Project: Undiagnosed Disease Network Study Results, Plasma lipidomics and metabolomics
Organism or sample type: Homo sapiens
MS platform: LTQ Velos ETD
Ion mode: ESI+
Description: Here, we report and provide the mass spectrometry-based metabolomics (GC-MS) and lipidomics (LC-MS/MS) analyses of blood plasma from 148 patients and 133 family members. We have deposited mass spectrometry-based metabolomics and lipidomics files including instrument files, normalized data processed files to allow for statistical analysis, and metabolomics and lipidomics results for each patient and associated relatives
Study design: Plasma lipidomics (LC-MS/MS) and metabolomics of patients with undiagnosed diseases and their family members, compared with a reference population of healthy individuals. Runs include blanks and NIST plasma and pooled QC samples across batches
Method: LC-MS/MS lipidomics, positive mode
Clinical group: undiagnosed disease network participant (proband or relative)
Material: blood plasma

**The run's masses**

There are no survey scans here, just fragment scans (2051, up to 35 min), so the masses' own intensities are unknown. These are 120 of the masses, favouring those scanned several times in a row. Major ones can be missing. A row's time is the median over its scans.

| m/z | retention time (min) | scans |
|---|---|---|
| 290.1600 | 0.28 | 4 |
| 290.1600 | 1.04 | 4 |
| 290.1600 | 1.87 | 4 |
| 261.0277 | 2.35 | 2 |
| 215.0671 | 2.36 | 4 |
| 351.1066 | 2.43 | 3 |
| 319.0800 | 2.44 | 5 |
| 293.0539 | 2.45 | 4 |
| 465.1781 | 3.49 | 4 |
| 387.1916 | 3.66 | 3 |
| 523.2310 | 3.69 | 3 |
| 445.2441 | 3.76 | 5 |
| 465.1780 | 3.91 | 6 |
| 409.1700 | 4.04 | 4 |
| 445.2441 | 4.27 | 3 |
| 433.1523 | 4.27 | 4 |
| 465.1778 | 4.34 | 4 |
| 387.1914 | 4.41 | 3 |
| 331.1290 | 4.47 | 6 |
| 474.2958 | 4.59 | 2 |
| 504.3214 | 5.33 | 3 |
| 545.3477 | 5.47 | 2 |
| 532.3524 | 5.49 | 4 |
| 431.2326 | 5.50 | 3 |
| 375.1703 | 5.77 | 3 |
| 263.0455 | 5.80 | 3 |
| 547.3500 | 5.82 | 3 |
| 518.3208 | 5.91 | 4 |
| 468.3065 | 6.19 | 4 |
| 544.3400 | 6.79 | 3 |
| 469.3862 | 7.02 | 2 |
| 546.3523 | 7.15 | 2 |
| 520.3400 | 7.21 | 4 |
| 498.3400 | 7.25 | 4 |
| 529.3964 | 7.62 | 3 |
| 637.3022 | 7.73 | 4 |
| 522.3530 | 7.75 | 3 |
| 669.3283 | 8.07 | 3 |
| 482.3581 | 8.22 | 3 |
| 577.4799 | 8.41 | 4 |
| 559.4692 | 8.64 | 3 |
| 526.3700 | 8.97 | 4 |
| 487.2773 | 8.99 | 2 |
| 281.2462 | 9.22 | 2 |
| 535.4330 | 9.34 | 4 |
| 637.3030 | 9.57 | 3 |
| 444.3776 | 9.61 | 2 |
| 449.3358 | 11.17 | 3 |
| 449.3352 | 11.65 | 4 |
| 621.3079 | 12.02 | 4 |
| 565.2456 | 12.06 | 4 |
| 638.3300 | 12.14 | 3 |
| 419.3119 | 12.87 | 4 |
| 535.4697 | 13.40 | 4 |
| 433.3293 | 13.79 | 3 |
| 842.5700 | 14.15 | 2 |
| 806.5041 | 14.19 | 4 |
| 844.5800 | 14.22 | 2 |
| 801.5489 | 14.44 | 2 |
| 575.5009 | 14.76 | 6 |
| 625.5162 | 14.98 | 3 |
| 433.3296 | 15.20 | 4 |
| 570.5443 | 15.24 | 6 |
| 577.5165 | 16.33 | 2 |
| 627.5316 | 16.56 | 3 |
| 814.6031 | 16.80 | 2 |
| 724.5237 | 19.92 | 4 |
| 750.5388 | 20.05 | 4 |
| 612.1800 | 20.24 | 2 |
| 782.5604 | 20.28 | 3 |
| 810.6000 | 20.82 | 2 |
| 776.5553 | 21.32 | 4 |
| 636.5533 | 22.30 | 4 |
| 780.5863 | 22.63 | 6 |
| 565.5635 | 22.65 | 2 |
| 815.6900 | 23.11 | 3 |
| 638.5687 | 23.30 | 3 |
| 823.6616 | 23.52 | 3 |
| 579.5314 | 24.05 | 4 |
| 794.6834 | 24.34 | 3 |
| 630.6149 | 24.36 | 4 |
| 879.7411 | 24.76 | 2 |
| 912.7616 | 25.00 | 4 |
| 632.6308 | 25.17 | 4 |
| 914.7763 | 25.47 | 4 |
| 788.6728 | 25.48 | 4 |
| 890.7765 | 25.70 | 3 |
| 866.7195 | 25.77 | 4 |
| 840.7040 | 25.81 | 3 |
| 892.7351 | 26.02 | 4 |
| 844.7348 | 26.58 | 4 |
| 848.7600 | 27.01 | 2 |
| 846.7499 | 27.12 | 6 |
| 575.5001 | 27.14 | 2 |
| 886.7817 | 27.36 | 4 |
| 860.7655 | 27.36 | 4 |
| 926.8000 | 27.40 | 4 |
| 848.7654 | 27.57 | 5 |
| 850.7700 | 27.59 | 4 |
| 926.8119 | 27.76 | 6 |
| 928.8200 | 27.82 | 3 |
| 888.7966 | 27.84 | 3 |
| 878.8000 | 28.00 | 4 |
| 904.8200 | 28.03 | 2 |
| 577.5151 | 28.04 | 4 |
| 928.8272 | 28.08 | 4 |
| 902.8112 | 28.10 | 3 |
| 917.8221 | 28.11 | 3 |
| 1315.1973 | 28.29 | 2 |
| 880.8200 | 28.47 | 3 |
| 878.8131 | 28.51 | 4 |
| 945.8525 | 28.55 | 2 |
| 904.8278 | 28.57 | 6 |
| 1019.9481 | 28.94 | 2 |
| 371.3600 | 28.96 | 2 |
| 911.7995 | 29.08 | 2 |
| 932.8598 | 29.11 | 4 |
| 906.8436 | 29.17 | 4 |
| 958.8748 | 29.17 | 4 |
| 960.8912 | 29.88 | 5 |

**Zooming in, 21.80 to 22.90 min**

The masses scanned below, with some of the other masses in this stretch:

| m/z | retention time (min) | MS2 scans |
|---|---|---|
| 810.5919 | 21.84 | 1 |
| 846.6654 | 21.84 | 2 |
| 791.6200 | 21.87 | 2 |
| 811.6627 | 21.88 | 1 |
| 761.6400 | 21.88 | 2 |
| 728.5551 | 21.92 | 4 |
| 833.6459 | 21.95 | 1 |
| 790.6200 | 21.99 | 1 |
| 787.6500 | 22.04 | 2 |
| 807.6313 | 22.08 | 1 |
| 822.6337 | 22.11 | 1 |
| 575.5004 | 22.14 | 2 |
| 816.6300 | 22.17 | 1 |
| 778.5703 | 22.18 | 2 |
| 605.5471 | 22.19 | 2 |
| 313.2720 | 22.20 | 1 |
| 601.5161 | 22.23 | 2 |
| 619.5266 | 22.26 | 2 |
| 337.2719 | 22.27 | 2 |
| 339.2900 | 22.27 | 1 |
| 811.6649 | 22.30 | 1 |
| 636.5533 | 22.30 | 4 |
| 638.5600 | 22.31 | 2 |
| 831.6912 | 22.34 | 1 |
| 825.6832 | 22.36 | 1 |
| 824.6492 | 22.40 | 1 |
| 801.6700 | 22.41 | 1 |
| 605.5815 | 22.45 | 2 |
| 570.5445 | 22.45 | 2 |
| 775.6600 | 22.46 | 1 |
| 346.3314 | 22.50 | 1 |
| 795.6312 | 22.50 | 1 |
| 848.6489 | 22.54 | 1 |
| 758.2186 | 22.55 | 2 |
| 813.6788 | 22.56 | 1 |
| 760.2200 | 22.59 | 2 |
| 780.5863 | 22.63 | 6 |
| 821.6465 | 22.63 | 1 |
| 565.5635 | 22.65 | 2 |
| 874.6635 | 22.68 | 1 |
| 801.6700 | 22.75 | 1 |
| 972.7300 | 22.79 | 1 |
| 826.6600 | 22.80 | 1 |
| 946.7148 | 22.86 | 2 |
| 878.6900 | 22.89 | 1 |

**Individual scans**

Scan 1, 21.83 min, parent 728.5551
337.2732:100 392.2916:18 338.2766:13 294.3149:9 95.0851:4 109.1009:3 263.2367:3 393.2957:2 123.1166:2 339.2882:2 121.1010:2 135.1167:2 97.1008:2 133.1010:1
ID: Ion formula C41H79NO7P+; adduct and structure open. Confidence 1.00.
Assigned peaks: 392.2916: C20H43NO4P+ | 337.2732: C21H37O3+ | 294.3149: C20H40N+ | 95.0851: C7H11+

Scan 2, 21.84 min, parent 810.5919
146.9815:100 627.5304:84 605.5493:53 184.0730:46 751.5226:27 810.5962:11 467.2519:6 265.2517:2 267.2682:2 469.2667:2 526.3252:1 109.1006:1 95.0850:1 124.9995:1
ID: Tentative composition C44H86NNaO8P+. A better scan would help confirm this. Confidence 0.88.
Assigned peaks: 810.5962: C44H86NNaO8P+ (precursor) | 751.5226: C41H77NaO8P+ (C3H9N lost) | 627.5304: C39H72NaO4+ (C5H14NO4P lost) | 605.5493: C39H73O4+ | 467.2519: C23H41NaO6P+ | 146.9815: C2H5NaO4P+

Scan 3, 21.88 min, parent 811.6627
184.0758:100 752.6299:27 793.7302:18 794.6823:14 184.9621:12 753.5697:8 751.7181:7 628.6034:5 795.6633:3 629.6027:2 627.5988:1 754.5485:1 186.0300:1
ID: Probably SM 42:3;O2, C47H91N2O6P, as [M+H]+. Confidence 0.75.
Assigned peaks: 752.6299: C45H87NO5P+ (C2H5NO lost) | 184.0758: C12H10NO+

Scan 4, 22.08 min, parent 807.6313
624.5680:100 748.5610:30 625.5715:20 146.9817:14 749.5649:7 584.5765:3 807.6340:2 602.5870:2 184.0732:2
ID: Tentatively the lipid SM 40:2;O2 (C45H89N2O6P, [M+Na]+). Confidence 0.50.
Assigned peaks: 807.6340: C45H89N2NaO6P+ (precursor) | 748.5610: C42H80NNaO6P+ (C3H9N lost) | 146.9817: C2H5NaO4P+

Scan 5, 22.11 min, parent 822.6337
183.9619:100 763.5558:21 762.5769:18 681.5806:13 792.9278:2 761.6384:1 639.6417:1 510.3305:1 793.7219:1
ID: Tentative composition C48H89NO7P+. A better scan would help confirm this. Much of the strong signal is not assigned to this ion.

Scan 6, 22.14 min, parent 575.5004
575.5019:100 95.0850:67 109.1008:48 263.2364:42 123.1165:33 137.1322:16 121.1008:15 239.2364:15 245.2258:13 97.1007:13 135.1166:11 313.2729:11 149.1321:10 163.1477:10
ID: Ion formula C37H67O4+; adduct and structure open. Confidence 0.99. Class: Glycerolipids.
Assigned peaks: 575.5019: C37H67O4+ (precursor) | 313.2729: C19H37O3+ | 263.2364: C18H31O+ | 245.2258: C18H29+ | 239.2364: C16H31O+ | 163.1477: C12H19+ | 149.1321: C11H17+ | 137.1322: C10H17+ | 135.1166: C10H15+ | 123.1165: C9H15+ | 121.1008: C9H13+ | 109.1008: C8H13+ | 97.1007: C7H13+ | 95.0850: C7H11+

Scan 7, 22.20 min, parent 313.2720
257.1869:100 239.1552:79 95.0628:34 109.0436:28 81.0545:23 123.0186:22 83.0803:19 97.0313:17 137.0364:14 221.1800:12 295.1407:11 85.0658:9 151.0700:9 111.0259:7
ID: Ion formula C19H37O3+; adduct and structure open. A better scan would help confirm this. Much of the strong signal is not assigned to this ion.

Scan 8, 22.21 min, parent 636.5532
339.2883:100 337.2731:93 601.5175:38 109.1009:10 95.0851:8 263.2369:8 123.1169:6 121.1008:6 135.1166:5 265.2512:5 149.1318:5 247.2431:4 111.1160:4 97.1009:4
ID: Level 3: DG 18:1_18:2 | C39H70O5 | [M+NH4]+. Double-bond positions are not determined.
Assigned peaks: 601.5175: C39H69O4+ (H2O + NH3 lost) | 339.2883: C21H39O3+ | 337.2731: C21H37O3+ | 265.2512: C18H33O+ | 263.2369: C18H31O+ | 149.1318: C11H17+ | 135.1166: C10H15+ | 123.1169: C9H15+ | 121.1008: C9H13+ | 109.1009: C8H13+ | 95.0851: C7H11+

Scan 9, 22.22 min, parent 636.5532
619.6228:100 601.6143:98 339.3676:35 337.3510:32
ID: Ion formula C39H74NO5+; adduct and structure open. A better scan would help confirm this. Much of the strong signal is not assigned to this ion.

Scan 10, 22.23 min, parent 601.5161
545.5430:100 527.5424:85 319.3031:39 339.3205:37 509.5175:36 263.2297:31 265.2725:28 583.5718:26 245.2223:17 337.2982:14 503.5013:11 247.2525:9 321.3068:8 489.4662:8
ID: Tentative composition C39H69O4+. Much of the strong signal is not assigned to this ion.

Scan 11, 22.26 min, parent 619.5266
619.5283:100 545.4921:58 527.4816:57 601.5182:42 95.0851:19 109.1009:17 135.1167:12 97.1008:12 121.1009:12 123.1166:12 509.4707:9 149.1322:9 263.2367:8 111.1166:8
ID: Appears at about the same time as scan 8, and together they fit one molecule, C39H70O5, as [M+NH4]+ there and [M+H]+ here. That would make the ion C39H71O5+.
Assigned peaks: 619.5283: C39H71O5+ (precursor) | 601.5182: C39H69O4+ (H2O lost) | 545.4921: C36H65O3+ (C3H6O2 lost) | 527.4816: C36H63O2+ (C3H8O3 lost) | 509.4707: C36H61O+ | 263.2367: C18H31O+ | 149.1322: C11H17+ | 135.1167: C10H15+ | 123.1166: C9H15+ | 121.1009: C9H13+ | 111.1166: C8H15+ | 109.1009: C8H13+ | 97.1008: C7H13+ | 95.0851: C7H11+

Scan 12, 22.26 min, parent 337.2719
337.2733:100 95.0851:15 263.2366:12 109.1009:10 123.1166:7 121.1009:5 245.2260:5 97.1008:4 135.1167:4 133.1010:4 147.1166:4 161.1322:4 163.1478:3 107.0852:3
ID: Ion formula C21H37O3+; adduct and structure open. Confidence 1.00.
Assigned peaks: 337.2733: C21H37O3+ (precursor) | 263.2366: C18H31O+ (C3H6O2 lost) | 245.2260: C18H29+ (C3H8O3 lost) | 163.1478: C12H19+ (C9H18O3 lost) | 161.1322: C12H17+ (C9H20O3 lost) | 147.1166: C11H15+ (C10H22O3 lost) | 135.1167: C10H15+ | 133.1010: C10H13+ | 123.1166: C9H15+ | 121.1009: C9H13+ | 109.1009: C8H13+ | 107.0852: C8H11+ | 97.1008: C7H13+ | 95.0851: C7H11+

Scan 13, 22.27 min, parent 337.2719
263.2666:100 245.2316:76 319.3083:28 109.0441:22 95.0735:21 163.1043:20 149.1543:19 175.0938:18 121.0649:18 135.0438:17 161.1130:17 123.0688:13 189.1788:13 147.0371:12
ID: Tentative composition C21H37O3+. Much of the strong signal is not assigned to this ion.

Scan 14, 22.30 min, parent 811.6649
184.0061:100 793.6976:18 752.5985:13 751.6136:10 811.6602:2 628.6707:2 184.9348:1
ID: Ion C47H92N2O6P+, likely [M+H]+ of C47H91N2O6P; structure open. Confidence 0.79. Class: Sphingolipids. A better scan would help confirm this.

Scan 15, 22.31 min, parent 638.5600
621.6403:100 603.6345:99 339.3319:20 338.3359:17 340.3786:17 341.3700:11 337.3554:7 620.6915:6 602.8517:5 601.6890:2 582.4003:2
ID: Tentative composition C39H74NO5+. What was isolated is the M+2 isotope of that ion.

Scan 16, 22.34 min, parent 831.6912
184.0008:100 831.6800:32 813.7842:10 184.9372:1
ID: Ion C47H96N2O7P+, likely [M+H]+ of C47H95N2O7P; structure open. A better scan would help confirm this. Confidence 0.78.
Assigned peaks: 184.0008: C3H7NO6P+

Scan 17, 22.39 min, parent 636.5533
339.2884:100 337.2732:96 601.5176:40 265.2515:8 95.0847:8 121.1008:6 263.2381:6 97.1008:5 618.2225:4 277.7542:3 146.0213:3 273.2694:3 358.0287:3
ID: The fragments point to diacylglycerol: DG 18:1_18:2, C39H70O5, [M+NH4]+.
Assigned peaks: 601.5176: C39H69O4+ (H2O + NH3 lost) | 339.2884: C21H39O3+ | 337.2732: C21H37O3+ | 265.2515: C18H33O+ | 121.1008: C9H13+ | 97.1008: C7H13+ | 95.0847: C7H11+

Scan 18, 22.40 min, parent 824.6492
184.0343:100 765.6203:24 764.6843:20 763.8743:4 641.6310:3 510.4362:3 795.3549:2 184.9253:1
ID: Tentative composition C48H91NO7P+. Much of the strong signal is not assigned to this ion.

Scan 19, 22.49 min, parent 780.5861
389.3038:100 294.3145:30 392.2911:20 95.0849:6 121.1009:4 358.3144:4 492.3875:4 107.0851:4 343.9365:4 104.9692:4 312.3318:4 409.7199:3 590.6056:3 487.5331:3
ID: Ion formula C45H83NO7P+; adduct and structure open. Confidence 1.00. Class: Glycerophospholipids.
Assigned peaks: 392.2911: C20H43NO4P+ | 389.3038: C25H41O3+ | 294.3145: C20H40N+ | 121.1009: C9H13+ | 95.0849: C7H11+

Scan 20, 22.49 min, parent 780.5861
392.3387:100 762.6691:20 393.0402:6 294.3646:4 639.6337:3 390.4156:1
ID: Tentative composition C45H83NO7P+.

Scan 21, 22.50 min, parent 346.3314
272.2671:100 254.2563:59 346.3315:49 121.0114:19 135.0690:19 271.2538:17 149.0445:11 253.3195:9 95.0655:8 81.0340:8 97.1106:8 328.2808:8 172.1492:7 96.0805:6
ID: Low-mass fragments fit 96.0805 C6H10N+. No confident formula. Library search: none.

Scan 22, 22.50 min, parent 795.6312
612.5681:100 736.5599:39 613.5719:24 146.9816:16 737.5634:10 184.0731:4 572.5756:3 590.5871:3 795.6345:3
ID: Ion C44H89N2NaO6P+, likely [M+Na]+ of C44H89N2O6P; structure open. Confidence 0.78.
Assigned peaks: 795.6345: C44H89N2NaO6P+ (precursor) | 736.5599: C41H80NNaO6P+ (C3H9N lost) | 146.9816: C2H5NaO4P+

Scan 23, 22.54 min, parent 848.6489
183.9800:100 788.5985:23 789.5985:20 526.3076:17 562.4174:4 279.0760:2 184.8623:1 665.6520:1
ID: Tentative composition C50H91NO7P+. A better scan would help confirm this.

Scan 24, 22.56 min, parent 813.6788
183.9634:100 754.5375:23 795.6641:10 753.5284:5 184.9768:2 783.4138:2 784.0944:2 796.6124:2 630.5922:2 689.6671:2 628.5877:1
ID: Tentative composition C47H94N2O6P+. A better scan would help confirm this. Much of the strong signal is not assigned to this ion.

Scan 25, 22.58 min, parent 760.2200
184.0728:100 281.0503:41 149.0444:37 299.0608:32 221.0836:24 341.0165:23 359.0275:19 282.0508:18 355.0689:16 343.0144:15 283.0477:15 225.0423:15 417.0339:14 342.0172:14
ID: Low-mass fragments fit 149.0444 C5H9O5+. No confident formula. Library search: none.

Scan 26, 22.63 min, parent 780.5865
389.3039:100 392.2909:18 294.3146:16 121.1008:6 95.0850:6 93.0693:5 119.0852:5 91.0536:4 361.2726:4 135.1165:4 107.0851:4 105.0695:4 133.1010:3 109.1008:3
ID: Ion formula C45H83NO7P+; adduct and structure open. Confidence 1.00. Class: Glycerophospholipids.
Assigned peaks: 392.2909: C20H43NO4P+ | 389.3039: C25H41O3+ | 361.2726: C23H37O3+ | 294.3146: C20H40N+ | 135.1165: C10H15+ | 121.1008: C9H13+ | 119.0852: C9H11+ | 95.0850: C7H11+ | 93.0693: C7H9+ | 91.0536: C7H7+

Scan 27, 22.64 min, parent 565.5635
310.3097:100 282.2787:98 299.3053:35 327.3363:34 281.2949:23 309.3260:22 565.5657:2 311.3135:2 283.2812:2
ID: Likely N-[2-(hexadecanoylamino)ethyl]octadecanamide, CCCCCCCCCCCCCCCCCC(=O)NCCNC(=O)CCCCCCCCCCCCCCC or a close isomer (C36H72N2O2, [M+H]+). Confidence 0.73.
Assigned peaks: 565.5657: C36H73N2O2+ (precursor) | 327.3363: C20H43N2O+ | 310.3097: C20H40NO+ | 309.3260: C20H41N2+ | 299.3053: C18H39N2O+ | 282.2787: C18H36NO+ | 281.2949: C18H37N2+

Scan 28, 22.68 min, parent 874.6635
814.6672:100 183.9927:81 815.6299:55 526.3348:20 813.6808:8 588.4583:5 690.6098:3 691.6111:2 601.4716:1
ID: Ion formula C52H93NO7P+; adduct and structure open. A better scan would help confirm this.

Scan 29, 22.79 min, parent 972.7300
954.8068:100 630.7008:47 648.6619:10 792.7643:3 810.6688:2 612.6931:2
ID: Tentative composition C54H102NO13+. A better scan would help confirm this. Much of the strong signal is not assigned to this ion.

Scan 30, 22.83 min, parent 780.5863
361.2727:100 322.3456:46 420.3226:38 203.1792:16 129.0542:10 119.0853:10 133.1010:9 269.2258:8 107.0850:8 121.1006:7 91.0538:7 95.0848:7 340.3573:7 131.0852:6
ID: Ion formula C45H83NO7P+; adduct and structure open. Confidence 1.00.
Assigned peaks: 420.3226: C22H47NO4P+ | 361.2727: C23H37O3+ | 340.3573: C22H46NO+ | 322.3456: C22H44N+ | 269.2258: C20H29+ | 203.1792: C15H23+ | 133.1010: C10H13+ | 131.0852: C10H11+ | 129.0542: C6H9O3+ | 121.1006: C9H13+ | 119.0853: C9H11+ | 107.0850: C8H11+ | 95.0848: C7H11+ | 91.0538: C7H7+

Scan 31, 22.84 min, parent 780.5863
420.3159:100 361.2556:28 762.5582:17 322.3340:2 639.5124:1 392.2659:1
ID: Tentative composition C45H83NO7P+. A better scan would help confirm this.

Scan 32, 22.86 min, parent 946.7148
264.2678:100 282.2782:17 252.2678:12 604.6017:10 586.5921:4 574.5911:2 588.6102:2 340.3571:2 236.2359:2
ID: Ion C52H100NO13+, likely [M+H]+ of C52H99NO13; structure open. Confidence 1.00.
Assigned peaks: 604.6017: C40H78NO2+ | 586.5921: C40H76NO+ | 282.2782: C18H36NO+ | 264.2678: C18H34N+ | 252.2678: C17H34N+

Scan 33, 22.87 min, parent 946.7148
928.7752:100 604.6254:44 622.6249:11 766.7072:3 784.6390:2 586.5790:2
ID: Ion formula C52H100NO13+; adduct and structure open. A better scan would help confirm this. Much of the strong signal is not assigned to this ion.

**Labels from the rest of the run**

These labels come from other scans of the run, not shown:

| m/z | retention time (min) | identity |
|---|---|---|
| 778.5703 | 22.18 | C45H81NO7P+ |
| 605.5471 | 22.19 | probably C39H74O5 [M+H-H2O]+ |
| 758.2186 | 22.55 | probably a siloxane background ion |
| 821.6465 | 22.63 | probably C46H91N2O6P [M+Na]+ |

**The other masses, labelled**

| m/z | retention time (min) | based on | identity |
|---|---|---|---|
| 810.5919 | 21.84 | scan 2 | tentatively C44H86NNaO8P+ |
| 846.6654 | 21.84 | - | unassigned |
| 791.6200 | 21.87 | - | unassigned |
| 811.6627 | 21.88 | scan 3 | likely SM 42:3;O2, C47H91N2O6P [M+H]+ |
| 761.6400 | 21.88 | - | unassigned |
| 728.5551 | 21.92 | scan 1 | C41H79NO7P+ |
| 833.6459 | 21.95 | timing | probably [M+Na]+ of the molecule that gives 811.6627 (likely SM 42:3;O2) |
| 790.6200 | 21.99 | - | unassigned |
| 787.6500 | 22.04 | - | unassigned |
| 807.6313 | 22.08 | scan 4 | tentatively SM 40:2;O2, C45H89N2O6P [M+Na]+ |
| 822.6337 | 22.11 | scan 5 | tentatively C48H89NO7P+ (the spectrum may be mixed) |
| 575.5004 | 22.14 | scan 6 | C37H67O4+ |
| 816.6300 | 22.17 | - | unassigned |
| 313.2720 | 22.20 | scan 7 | probably C19H37O3+ (the spectrum may be mixed) |
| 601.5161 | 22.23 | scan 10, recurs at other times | tentatively C39H69O4+ (the spectrum may be mixed) (perhaps background, or a peak's tail) |
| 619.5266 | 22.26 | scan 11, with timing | probably [M+H]+ of the molecule that gives 636.5533 (DG 18:1_18:2) |
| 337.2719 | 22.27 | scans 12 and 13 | C21H37O3+ |
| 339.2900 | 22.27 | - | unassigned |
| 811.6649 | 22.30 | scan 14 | probably C47H91N2O6P [M+H]+ |
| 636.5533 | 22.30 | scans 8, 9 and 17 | DG 18:1_18:2, C39H70O5 [M+NH4]+ |
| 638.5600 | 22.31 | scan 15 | perhaps an isotope peak of C39H74NO5+ |
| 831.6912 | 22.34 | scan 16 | probably C47H95N2O7P [M+H]+ |
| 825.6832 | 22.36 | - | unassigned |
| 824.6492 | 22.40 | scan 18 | tentatively C48H91NO7P+ (the spectrum may be mixed) |
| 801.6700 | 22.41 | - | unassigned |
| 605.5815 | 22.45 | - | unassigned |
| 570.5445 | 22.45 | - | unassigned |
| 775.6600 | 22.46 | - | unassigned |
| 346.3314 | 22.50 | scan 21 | unassigned |
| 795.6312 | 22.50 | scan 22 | probably C44H89N2O6P [M+Na]+ |
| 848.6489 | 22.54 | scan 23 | tentatively C50H91NO7P+ |
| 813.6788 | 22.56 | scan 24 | tentatively C47H94N2O6P+ (the spectrum may be mixed) |
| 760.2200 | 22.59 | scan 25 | unassigned |
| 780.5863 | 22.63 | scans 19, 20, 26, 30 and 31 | C45H83NO7P+ |
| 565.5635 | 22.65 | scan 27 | likely N-[2-(hexadecanoylamino)ethyl]octadecanamide or an isomer, C36H72N2O2 [M+H]+, usually a lab contaminant |
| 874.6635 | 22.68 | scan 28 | probably C52H93NO7P+ |
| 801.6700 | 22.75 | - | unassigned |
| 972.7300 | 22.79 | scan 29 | tentatively C54H102NO13+ (the spectrum may be mixed) |
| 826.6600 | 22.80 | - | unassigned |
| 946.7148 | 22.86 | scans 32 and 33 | probably C52H99NO13 [M+H]+ |
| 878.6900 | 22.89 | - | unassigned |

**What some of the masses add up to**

- At 21.88 min, 2 masses probably come from one molecule, likely SM 42:3;O2 (C47H91N2O6P): 811.6627 [M+H]+ and 833.6459 [M+Na]+.
- At 22.30 min, 2 masses probably come from one molecule, DG 18:1_18:2 (C39H70O5): 636.5533 [M+NH4]+ and 619.5266 [M+H]+.